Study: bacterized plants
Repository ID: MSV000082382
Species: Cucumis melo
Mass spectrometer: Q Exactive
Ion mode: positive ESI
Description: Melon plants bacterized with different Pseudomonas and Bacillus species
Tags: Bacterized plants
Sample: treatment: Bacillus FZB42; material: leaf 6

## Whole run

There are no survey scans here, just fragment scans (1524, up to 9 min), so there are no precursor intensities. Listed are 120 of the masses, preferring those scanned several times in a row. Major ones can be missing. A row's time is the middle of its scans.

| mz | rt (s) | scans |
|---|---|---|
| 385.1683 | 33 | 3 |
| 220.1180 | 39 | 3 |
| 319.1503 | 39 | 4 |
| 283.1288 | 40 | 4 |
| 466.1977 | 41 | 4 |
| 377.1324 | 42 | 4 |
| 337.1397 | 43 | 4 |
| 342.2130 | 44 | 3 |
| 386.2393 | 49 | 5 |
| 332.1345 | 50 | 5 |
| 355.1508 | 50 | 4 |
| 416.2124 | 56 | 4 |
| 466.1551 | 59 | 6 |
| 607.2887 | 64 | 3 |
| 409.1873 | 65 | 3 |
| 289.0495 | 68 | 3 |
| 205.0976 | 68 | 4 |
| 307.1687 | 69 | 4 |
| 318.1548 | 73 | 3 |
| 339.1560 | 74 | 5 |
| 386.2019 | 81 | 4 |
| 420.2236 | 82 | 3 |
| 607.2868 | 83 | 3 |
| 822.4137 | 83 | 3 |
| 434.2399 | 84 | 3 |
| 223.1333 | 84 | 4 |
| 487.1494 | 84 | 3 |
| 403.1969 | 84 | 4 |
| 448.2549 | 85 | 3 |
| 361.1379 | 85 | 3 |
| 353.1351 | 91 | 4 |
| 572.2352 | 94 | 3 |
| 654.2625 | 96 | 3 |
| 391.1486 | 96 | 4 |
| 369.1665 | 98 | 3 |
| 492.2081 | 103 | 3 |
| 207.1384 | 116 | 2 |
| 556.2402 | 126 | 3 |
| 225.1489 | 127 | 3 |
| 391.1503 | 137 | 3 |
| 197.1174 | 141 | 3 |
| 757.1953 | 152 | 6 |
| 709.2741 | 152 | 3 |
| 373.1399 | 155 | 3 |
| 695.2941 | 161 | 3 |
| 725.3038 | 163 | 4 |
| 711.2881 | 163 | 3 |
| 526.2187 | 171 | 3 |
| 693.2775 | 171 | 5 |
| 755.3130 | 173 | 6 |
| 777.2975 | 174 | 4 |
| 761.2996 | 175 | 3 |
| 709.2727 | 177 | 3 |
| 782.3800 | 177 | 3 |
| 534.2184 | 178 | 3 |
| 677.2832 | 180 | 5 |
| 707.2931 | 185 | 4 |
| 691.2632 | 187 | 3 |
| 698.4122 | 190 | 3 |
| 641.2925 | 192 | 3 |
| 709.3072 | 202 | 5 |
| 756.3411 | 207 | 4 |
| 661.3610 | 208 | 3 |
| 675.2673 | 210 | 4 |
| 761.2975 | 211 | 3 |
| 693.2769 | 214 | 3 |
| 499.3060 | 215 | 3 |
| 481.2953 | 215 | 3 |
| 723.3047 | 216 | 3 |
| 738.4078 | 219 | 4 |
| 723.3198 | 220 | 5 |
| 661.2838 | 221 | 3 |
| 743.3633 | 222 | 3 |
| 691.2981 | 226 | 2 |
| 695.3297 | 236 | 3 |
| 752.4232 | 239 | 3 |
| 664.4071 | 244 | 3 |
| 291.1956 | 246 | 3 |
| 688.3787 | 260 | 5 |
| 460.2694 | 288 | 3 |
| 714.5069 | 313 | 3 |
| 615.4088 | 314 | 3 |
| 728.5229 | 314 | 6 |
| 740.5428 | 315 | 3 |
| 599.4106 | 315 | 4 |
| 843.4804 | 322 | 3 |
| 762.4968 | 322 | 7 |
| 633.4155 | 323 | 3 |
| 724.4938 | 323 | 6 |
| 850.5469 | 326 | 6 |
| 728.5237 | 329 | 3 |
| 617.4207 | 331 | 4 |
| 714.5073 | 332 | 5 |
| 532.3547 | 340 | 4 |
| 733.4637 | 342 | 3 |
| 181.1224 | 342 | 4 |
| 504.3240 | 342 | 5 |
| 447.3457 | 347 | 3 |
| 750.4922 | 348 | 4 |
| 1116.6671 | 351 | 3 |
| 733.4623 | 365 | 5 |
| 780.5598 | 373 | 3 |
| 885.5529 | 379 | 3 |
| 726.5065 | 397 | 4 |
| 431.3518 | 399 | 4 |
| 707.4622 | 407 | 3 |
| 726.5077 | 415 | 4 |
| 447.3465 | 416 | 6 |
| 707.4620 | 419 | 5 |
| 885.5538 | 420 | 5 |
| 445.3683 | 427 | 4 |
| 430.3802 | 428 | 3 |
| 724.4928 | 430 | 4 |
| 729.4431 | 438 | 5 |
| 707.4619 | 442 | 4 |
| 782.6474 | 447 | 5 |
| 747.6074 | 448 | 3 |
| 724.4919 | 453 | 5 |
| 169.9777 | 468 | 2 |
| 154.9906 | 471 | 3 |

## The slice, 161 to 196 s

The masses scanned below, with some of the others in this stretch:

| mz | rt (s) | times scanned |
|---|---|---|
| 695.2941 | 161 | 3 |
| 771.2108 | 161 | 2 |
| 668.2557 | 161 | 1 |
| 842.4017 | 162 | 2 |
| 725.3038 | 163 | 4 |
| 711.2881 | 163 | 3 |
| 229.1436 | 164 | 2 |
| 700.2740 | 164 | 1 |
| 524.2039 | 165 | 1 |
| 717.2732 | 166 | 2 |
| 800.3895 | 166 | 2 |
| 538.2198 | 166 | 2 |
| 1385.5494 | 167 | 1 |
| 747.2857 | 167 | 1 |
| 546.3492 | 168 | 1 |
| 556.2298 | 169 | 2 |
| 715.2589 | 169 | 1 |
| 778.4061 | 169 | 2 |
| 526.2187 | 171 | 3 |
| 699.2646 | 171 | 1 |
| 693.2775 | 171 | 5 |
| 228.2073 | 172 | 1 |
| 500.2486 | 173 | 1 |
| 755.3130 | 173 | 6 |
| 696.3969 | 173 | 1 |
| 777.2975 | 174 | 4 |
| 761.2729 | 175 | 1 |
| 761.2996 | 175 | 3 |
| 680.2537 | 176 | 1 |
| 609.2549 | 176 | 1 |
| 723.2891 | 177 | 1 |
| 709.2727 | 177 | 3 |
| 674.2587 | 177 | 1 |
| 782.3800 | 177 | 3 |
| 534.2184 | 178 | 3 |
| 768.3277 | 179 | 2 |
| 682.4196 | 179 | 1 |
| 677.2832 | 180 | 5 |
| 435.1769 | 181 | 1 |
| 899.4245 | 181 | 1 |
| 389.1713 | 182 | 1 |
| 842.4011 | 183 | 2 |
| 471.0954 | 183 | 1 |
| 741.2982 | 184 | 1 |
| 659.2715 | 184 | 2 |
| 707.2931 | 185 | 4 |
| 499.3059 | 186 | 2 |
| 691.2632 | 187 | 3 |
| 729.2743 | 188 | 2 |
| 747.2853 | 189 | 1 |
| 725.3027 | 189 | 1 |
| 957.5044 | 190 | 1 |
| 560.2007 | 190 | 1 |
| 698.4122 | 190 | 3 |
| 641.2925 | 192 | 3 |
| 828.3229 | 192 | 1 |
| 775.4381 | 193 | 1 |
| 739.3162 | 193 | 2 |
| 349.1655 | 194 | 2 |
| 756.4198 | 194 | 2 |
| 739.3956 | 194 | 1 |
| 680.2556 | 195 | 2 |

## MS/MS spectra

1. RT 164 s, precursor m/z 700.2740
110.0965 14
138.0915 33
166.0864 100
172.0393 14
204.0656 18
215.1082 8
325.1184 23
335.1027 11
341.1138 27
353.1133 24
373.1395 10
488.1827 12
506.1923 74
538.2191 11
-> Best ion formula, uncertain: C34H42N3O13+. Confidence 0.73.
Peaks:
- 110.0965: C7H12N+
- 138.0915: C8H12NO+
- 166.0864: C9H12NO2+
- 172.0393: C10H6NO2+
- 204.0656: C11H10NO3+
- 325.1184: C18H17N2O4+
- 335.1027: C19H15N2O4+
- 341.1138: C18H17N2O5+
- 353.1133: C19H17N2O5+
- 373.1395: C19H21N2O6+
- 488.1827: C27H26N3O6+
- 506.1923: C27H28N3O7+
- 538.2191: C28H32N3O8+

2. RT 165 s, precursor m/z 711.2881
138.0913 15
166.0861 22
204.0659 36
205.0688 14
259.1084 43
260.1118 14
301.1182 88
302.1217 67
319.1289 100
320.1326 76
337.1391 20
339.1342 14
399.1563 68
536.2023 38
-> Fragments with one fitting formula: 138.0913 C8H12NO+.

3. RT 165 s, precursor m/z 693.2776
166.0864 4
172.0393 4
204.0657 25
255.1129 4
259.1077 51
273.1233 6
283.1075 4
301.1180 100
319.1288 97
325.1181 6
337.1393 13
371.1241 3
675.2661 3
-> Ion C35H41N4O11+, likely [M+H]+ of C35H40N4O11; structure open. Confidence 0.71.
Peaks:
- 172.0393: C10H6NO2+
- 204.0657: C11H10NO3+
- 255.1129: C15H15N2O2+
- 259.1077: C14H15N2O3+
- 273.1233: C15H17N2O3+
- 301.1180: C16H17N2O4+
- 319.1288: C16H19N2O5+
- 325.1181: C18H17N2O4+
- 337.1393: C16H21N2O6+

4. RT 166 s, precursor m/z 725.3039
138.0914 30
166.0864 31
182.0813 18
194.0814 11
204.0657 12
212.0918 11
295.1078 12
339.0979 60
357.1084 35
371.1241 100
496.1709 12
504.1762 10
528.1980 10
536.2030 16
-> Fragments with one fitting formula: 138.0914 C8H12NO+.

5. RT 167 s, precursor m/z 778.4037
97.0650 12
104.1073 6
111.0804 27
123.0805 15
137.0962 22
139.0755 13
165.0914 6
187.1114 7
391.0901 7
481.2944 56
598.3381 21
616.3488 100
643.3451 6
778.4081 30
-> Best ion formula, uncertain: C40H60NO14+. Confidence 0.58.
Peaks:
- 97.0650: C6H9O+
- 104.1073: C5H14NO+
- 111.0804: C7H11O+
- 123.0805: C8H11O+
- 137.0962: C9H13O+
- 139.0755: C8H11O2+
- 165.0914: C10H13O2+
- 187.1114: C13H15O+
- 481.2944: C30H41O5+
- 598.3381: C34H48NO8+
- 616.3488: C34H50NO9+
- 778.4081: C40H60NO14+ (precursor)

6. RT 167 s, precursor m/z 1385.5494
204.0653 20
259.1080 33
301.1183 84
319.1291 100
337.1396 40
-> Ion C70H81N8O22+, likely [2M+H]+ of C35H40N4O11; structure open. This ion alone may not settle the call. Confidence 0.72.
Peaks:
- 204.0653: C11H10NO3+
- 259.1080: C14H15N2O3+
- 301.1183: C16H17N2O4+

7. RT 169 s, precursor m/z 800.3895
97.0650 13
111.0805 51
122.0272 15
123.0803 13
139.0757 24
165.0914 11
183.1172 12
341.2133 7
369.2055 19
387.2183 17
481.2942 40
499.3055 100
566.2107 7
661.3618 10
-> Ion C39H62NO14S+, likely [M+H]+ of C39H61NO14S; structure open. Confidence 0.74.
Possible structures for C39H61NO14S [M+H]+ (probability):
- 0.14 CC1(C)C(=O)C(OC2OC(CO)C(O)C(O)C2O)CC2C1=CCC1C2(C)C(=O)CC2(C)C(C(C)(O)C(=O)CC(SCC(N)C(=O)O)C(C)(C)O)C(O)CC12C (in silico)
- 0.86 something else
Peaks:
- 97.0650: C6H9O+
- 111.0805: C7H11O+
- 122.0272: C3H8NO2S+
- 123.0803: C8H11O+
- 139.0757: C8H11O2+
- 165.0914: C10H13O2+
- 183.1172: C14H15+
- 341.2133: C19H33O3S+
- 369.2055: C23H29O4+
- 387.2183: C23H31O5+
- 481.2942: C30H41O5+
- 499.3055: C30H43O6+

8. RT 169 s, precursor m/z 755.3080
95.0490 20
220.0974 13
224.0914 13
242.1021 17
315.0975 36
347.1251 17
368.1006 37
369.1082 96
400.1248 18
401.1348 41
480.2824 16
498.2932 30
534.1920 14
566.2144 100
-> Ranked ion formulas (unconfirmed): C31H51N2O19+ 0.20. Fragments with one fitting formula: 95.0490 C6H7O+.

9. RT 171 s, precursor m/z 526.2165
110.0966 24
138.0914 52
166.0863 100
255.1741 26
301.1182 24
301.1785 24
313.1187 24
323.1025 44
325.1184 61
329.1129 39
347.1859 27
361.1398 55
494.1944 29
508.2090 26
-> Ion C27H32N3O8+, likely [M+H]+ of C27H31N3O8; structure open. Confidence 0.85. Class: Tetrapyrroles and derivatives.
Peaks:
- 110.0966: C7H12N+
- 138.0914: C8H12NO+
- 166.0863: C9H12NO2+
- 255.1741: C18H23O+
- 301.1182: C16H17N2O4+
- 301.1785: C17H23N3O2+•
- 313.1187: C17H17N2O4+
- 323.1025: C18H15N2O4+
- 325.1184: C18H17N2O4+
- 329.1129: C17H17N2O5+
- 347.1859: C20H27O5+
- 361.1398: C18H21N2O6+
- 494.1944: C26H28N3O7+
- 508.2090: C27H30N3O7+

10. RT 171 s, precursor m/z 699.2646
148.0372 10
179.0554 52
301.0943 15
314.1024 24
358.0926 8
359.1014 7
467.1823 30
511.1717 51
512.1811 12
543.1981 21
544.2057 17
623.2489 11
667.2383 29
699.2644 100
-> Best ion formula, uncertain: C35H40N4NaO10+. A better scan would help confirm this. Confidence 0.65.
Possible structures for C35H40N4O10 [M+Na]+ (probability):
- 0.14 Ep-PxB-3, COC(=O)C1C(=O)c2c([nH]c(Cc3[nH]c(C=O)c(C)c3CCO)c2C)C1c1[nH]c(C=C2NC(=O)C(C(O)CO)=C2C)c(C)c1CCC(=O)O (in silico)
- 0.86 something else
Peaks:
- 148.0372: C6H7NNaO2+
- 179.0554: C6H11O6+
- 314.1024: C17H16NO5+
- 358.0926: C18H16NO7+
- 544.2057: C28H31N3NaO7+
- 667.2383: C34H36N4NaO9+
- 699.2644: C35H40N4NaO10+ (precursor)

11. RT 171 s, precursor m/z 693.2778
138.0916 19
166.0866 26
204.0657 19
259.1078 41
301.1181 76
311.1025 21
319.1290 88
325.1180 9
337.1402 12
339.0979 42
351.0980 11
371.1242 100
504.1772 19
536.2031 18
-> Ion C35H41N4O11+, likely [M+H]+ of C35H40N4O11; structure open. Confidence 0.78.
Peaks:
- 138.0916: C8H12NO+
- 166.0866: C9H12NO2+
- 204.0657: C11H10NO3+
- 259.1078: C14H15N2O3+
- 301.1181: C16H17N2O4+
- 311.1025: C17H15N2O4+
- 319.1290: C16H19N2O5+
- 325.1180: C18H17N2O4+
- 337.1402: C16H21N2O6+
- 339.0979: C18H15N2O5+
- 351.0980: C19H15N2O5+
- 371.1242: C19H19N2O6+
- 504.1772: C27H26N3O7+
- 536.2031: C28H30N3O8+

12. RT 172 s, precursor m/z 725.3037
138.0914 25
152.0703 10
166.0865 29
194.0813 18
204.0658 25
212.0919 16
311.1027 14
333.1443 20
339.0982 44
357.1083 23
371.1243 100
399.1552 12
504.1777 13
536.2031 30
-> Best ion formula, uncertain: C36H45N4O12+. This ion alone may not settle the call. Confidence 0.74.
Peaks:
- 138.0914: C8H12NO+
- 152.0703: C8H10NO2+
- 166.0865: C9H12NO2+
- 194.0813: C10H12NO3+
- 204.0658: C11H10NO3+
- 212.0919: C10H14NO4+
- 311.1027: C17H15N2O4+
- 333.1443: C17H21N2O5+
- 357.1083: C18H17N2O6+
- 371.1243: C19H19N2O6+
- 399.1552: C21H23N2O6+
- 504.1777: C27H26N3O7+
- 536.2031: C28H30N3O8+

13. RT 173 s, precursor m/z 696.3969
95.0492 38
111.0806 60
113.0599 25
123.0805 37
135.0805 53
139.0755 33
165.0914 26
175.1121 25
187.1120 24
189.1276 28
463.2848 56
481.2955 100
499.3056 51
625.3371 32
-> Ion C36H58NO12+, likely [M+NH4]+ of C36H54O12; structure open. Confidence 0.99. Class: Steroids and steroid derivatives.
Possible structures for C36H54O12 [M+NH4]+ (probability):
- 0.12 arvenin III, CC(C)(O)C=CC(=O)C(C)(O)C1C(O)CC2(C)C3CC=C4C(CC(OC5OC(CO)C(O)C(O)C5O)C(=O)C4(C)C)C3(C)C(=O)CC12C
- 0.88 something else
Peaks:
- 95.0492: C6H7O+
- 111.0806: C7H11O+
- 113.0599: C6H9O2+
- 123.0805: C8H11O+
- 135.0805: C9H11O+
- 139.0755: C8H11O2+
- 165.0914: C10H13O2+
- 175.1121: C12H15O+
- 187.1120: C13H15O+
- 189.1276: C13H17O+
- 499.3056: C30H43O6+
- 625.3371: C36H49O9+

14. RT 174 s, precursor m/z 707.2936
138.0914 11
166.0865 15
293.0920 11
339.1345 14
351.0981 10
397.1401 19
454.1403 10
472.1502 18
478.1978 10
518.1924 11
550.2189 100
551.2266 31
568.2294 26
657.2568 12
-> Ion C36H43N4O11+, likely [M+H]+ of C36H42N4O11; structure open. Confidence 0.76.
Peaks:
- 138.0914: C8H12NO+
- 166.0865: C9H12NO2+
- 293.0920: C17H13N2O3+
- 339.1345: C19H19N2O4+
- 351.0981: C19H15N2O5+
- 397.1401: C21H21N2O6+
- 454.1403: C26H20N3O5+
- 472.1502: C26H22N3O6+
- 478.1978: C26H28N3O6+
- 518.1924: C28H28N3O7+
- 550.2189: C29H32N3O8+
- 568.2294: C29H34N3O9+
- 657.2568: C35H37N4O9+

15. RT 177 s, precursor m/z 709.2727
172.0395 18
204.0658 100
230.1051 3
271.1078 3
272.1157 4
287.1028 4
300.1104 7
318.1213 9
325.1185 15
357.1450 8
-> Best ion formula, uncertain: C35H41N4O12+. Confidence 0.58.
Possible structures for C35H40N4O12 [M+H]+ (probability):
- 0.12 COC(=O)C1C(=O)c2c([nH]c(Cc3[nH]c(C=O)c(C)c3CCO)c2C)C1c1[nH]c(CC2NC(=O)C(C(O)CO)=C2C(=O)O)c(C)c1CCC(=O)O (in silico)
- 0.88 something else
Peaks:
- 172.0395: C10H6NO2+
- 204.0658: C11H10NO3+
- 325.1185: C18H17N2O4+
- 357.1450: C19H21N2O5+

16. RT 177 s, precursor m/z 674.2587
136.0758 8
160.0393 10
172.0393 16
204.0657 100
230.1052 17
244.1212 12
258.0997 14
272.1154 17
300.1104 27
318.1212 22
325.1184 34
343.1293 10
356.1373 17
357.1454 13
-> Fragments with one fitting formula: 136.0758 C8H10NO+.

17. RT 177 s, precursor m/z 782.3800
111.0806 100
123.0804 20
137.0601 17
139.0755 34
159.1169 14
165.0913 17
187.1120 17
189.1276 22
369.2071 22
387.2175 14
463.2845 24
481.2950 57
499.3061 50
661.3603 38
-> Ion C39H60NO13S+, likely [M+H]+ of C39H59NO13S; structure open. A better scan would help confirm this. Confidence 0.74.
Peaks:
- 111.0806: C7H11O+
- 123.0804: C8H11O+
- 137.0601: C8H9O2+
- 139.0755: C8H11O2+
- 159.1169: C12H15+
- 165.0913: C10H13O2+
- 187.1120: C13H15O+
- 189.1276: C13H17O+
- 369.2071: C23H29O4+
- 387.2175: C23H31O5+
- 463.2845: C30H39O4+
- 481.2950: C30H41O5+
- 499.3061: C30H43O6+

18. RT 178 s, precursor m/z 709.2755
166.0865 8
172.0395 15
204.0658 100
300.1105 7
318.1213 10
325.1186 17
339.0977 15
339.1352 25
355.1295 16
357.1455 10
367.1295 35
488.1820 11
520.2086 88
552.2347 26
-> Ranked ion formulas (unconfirmed): C40H41N2O10+ 0.11.

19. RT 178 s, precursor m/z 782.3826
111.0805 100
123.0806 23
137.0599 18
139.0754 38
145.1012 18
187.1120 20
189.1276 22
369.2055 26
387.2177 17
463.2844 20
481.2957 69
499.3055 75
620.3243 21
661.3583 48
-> Best ion formula, uncertain: C39H60NO13S+. A better scan would help confirm this. Confidence 0.70.
Peaks:
- 111.0805: C7H11O+
- 123.0806: C8H11O+
- 137.0599: C8H9O2+
- 139.0754: C8H11O2+
- 145.1012: C11H13+
- 187.1120: C13H15O+
- 189.1276: C13H17O+
- 369.2055: C23H29O4+
- 387.2177: C23H31O5+
- 463.2844: C30H39O4+
- 481.2957: C30H41O5+
- 499.3055: C30H43O6+
- 620.3243: C33H50NO8S+
- 661.3583: C36H53O11+

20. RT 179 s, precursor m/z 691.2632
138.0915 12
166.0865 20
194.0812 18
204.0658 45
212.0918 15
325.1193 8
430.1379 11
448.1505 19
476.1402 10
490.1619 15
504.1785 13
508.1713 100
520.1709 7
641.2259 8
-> Fragments with one fitting formula: 138.0915 C8H12NO+.

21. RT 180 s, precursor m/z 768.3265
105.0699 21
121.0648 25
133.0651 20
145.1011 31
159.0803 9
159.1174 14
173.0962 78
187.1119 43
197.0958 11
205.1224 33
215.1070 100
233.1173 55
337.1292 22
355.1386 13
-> Fragments with one fitting formula: 159.1174 C12H15+, 145.1011 C11H13+, 121.0648 C8H9O+, 105.0699 C8H9+.

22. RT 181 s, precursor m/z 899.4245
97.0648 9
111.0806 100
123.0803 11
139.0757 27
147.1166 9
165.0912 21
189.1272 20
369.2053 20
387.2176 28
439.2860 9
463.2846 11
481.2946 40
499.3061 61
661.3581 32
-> Fragments with one fitting formula: 147.1166 C11H15+, 111.0806 C7H11O+, 97.0648 C6H9O+.

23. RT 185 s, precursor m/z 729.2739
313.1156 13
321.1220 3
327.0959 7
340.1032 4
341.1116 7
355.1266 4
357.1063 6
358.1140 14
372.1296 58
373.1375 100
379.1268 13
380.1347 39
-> Comes out with scan 14, and together they fit one molecule, C36H42N4O11, as [M+H]+ there and [M+Na]+ here. That would make the ion C36H42N4NaO11+.
Peaks:
- 327.0959: C15H16N2NaO5+
- 340.1032: C15H18NO8+
- 341.1116: C16H18N2NaO5+
- 357.1063: C16H18N2NaO6+
- 358.1140: C15H20NO9+
- 372.1296: C16H22NO9+
- 373.1375: C17H22N2NaO6+
- 380.1347: C18H22NO8+

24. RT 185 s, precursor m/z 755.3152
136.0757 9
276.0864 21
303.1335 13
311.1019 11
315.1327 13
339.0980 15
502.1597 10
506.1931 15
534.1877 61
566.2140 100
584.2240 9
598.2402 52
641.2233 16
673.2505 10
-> Fragments with one fitting formula: 136.0757 C8H10NO+.

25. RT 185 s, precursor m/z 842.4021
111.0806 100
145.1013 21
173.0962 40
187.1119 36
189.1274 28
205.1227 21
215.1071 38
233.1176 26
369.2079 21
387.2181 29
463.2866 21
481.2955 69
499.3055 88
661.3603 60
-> Best ion formula, uncertain: C41H64NO15S+. Confidence 0.69.
Peaks:
- 111.0806: C7H11O+
- 145.1013: C11H13+
- 173.0962: C12H13O+
- 187.1119: C13H15O+
- 189.1274: C13H17O+
- 205.1227: C13H17O2+
- 215.1071: C14H15O2+
- 233.1176: C14H17O3+
- 369.2079: C23H29O4+
- 387.2181: C23H31O5+
- 481.2955: C30H41O5+
- 499.3055: C30H43O6+

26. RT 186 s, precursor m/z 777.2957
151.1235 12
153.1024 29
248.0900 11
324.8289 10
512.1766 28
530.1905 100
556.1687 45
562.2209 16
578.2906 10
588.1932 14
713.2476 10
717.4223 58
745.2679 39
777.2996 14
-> Losses from the precursor: CH4O to 745.2679. Fragments with one fitting formula: 153.1024 C8H13N2O+, 151.1235 C9H15N2+.

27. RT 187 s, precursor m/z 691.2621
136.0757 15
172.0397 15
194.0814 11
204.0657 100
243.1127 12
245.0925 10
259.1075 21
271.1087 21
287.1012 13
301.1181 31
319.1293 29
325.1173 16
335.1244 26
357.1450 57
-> Ranked ion formulas (unconfirmed): C35H39N4O11+ 0.09. Fragments with one fitting formula: 136.0757 C8H10NO+.

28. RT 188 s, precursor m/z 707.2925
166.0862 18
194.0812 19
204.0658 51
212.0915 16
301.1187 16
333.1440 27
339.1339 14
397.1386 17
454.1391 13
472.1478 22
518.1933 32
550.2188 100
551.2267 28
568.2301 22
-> Ion C36H43N4O11+, likely [M+H]+ of C36H42N4O11; structure open. Confidence 0.73.
Peaks:
- 166.0862: C9H12NO2+
- 194.0812: C10H12NO3+
- 204.0658: C11H10NO3+
- 212.0915: C10H14NO4+
- 301.1187: C16H17N2O4+
- 333.1440: C17H21N2O5+
- 339.1339: C19H19N2O4+
- 397.1386: C21H21N2O6+
- 454.1391: C26H20N3O5+
- 472.1478: C23H24N2O9+•
- 518.1933: C28H28N3O7+
- 550.2188: C29H32N3O8+
- 568.2301: C29H34N3O9+

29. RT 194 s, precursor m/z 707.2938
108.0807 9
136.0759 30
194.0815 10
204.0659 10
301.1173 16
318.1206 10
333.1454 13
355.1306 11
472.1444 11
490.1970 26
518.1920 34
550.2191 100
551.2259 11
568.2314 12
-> Ion C36H43N4O11+, likely [M+H]+ of C36H42N4O11; structure open. A better scan would help confirm this. Confidence 0.71.
Peaks:
- 108.0807: C7H10N+
- 136.0759: C8H10NO+
- 194.0815: C10H12NO3+
- 204.0659: C11H10NO3+
- 301.1173: C16H17N2O4+
- 333.1454: C17H21N2O5+
- 355.1306: C19H19N2O5+
- 472.1444: C18H24N4O11+•
- 490.1970: C27H28N3O6+
- 518.1920: C28H28N3O7+
- 550.2191: C29H32N3O8+

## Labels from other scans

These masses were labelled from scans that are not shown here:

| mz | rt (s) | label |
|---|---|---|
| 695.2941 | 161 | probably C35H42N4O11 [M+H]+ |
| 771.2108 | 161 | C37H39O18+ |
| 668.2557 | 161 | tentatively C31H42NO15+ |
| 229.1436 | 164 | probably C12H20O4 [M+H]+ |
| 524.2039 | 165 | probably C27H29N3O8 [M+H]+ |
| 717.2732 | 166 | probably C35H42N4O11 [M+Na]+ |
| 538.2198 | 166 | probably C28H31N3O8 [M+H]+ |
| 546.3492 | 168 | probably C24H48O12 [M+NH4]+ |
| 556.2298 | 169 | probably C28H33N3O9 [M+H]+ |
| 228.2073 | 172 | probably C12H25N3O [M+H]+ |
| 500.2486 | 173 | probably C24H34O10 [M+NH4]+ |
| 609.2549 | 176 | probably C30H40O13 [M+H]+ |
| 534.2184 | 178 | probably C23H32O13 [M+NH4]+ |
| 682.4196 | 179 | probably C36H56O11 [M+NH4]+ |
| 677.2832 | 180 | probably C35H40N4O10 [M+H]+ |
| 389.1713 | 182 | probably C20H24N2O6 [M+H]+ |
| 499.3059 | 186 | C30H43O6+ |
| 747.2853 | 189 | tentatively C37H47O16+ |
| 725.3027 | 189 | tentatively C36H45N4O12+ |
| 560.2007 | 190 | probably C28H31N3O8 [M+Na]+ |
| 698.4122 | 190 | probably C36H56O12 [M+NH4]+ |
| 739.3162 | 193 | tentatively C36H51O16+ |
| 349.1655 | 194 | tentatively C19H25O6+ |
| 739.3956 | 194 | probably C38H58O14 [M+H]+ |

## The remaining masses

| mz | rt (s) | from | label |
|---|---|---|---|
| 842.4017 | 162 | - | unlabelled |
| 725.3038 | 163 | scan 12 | tentatively C36H45N4O12+ |
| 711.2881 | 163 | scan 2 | unlabelled |
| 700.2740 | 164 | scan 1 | tentatively C34H42N3O13+ |
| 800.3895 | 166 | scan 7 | probably C39H61NO14S [M+H]+ |
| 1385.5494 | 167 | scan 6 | probably C35H40N4O11 [2M+H]+ |
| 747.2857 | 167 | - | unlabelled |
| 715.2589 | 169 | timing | probably [M+Na]+ of the molecule that gives 693.2775 (C35H40N4O11) |
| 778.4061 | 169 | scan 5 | tentatively C40H60NO14+ |
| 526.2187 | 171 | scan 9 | probably C27H31N3O8 [M+H]+ |
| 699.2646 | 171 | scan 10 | tentatively C35H40N4NaO10+ |
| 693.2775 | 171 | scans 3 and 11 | probably C35H40N4O11 [M+H]+ |
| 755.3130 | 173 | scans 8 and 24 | unlabelled |
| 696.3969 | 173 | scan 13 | probably C36H54O12 [M+NH4]+ |
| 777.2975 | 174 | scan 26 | unlabelled |
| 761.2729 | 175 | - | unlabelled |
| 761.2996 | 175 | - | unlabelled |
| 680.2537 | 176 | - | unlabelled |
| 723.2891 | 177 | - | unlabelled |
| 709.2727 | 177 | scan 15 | tentatively C35H41N4O12+ |
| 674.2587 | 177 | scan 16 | unlabelled |
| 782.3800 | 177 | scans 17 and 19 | probably C39H59NO13S [M+H]+ |
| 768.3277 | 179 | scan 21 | unlabelled |
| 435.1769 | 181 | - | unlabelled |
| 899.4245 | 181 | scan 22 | unlabelled |
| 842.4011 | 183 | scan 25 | tentatively C41H64NO15S+ |
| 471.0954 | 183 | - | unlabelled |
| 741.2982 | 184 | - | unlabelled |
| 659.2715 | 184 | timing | probably [M+H-H2O]+ of the molecule that gives 677.2832 (C35H40N4O10) |
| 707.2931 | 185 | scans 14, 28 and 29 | probably C36H42N4O11 [M+H]+ |
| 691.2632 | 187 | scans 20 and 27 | unlabelled |
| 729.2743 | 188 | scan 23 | probably C36H42N4O11 [M+Na]+ |
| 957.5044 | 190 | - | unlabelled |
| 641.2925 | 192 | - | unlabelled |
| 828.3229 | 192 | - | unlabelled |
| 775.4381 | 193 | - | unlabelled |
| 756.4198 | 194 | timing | probably [M+NH4]+ of the molecule that gives 739.3956 (C38H58O14) |
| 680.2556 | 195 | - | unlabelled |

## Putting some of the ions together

- At 171 s, 2 masses probably come from one molecule, C35H40N4O11: 693.2775 [M+H]+ and 715.2589 [M+Na]+.
- At 180 s, 2 masses probably come from one molecule, C35H40N4O10: 677.2832 [M+H]+ and 659.2715 [M+H-H2O]+.
- At 194 s, 2 masses probably come from one molecule, C38H58O14: 739.3956 [M+H]+ and 756.4198 [M+NH4]+.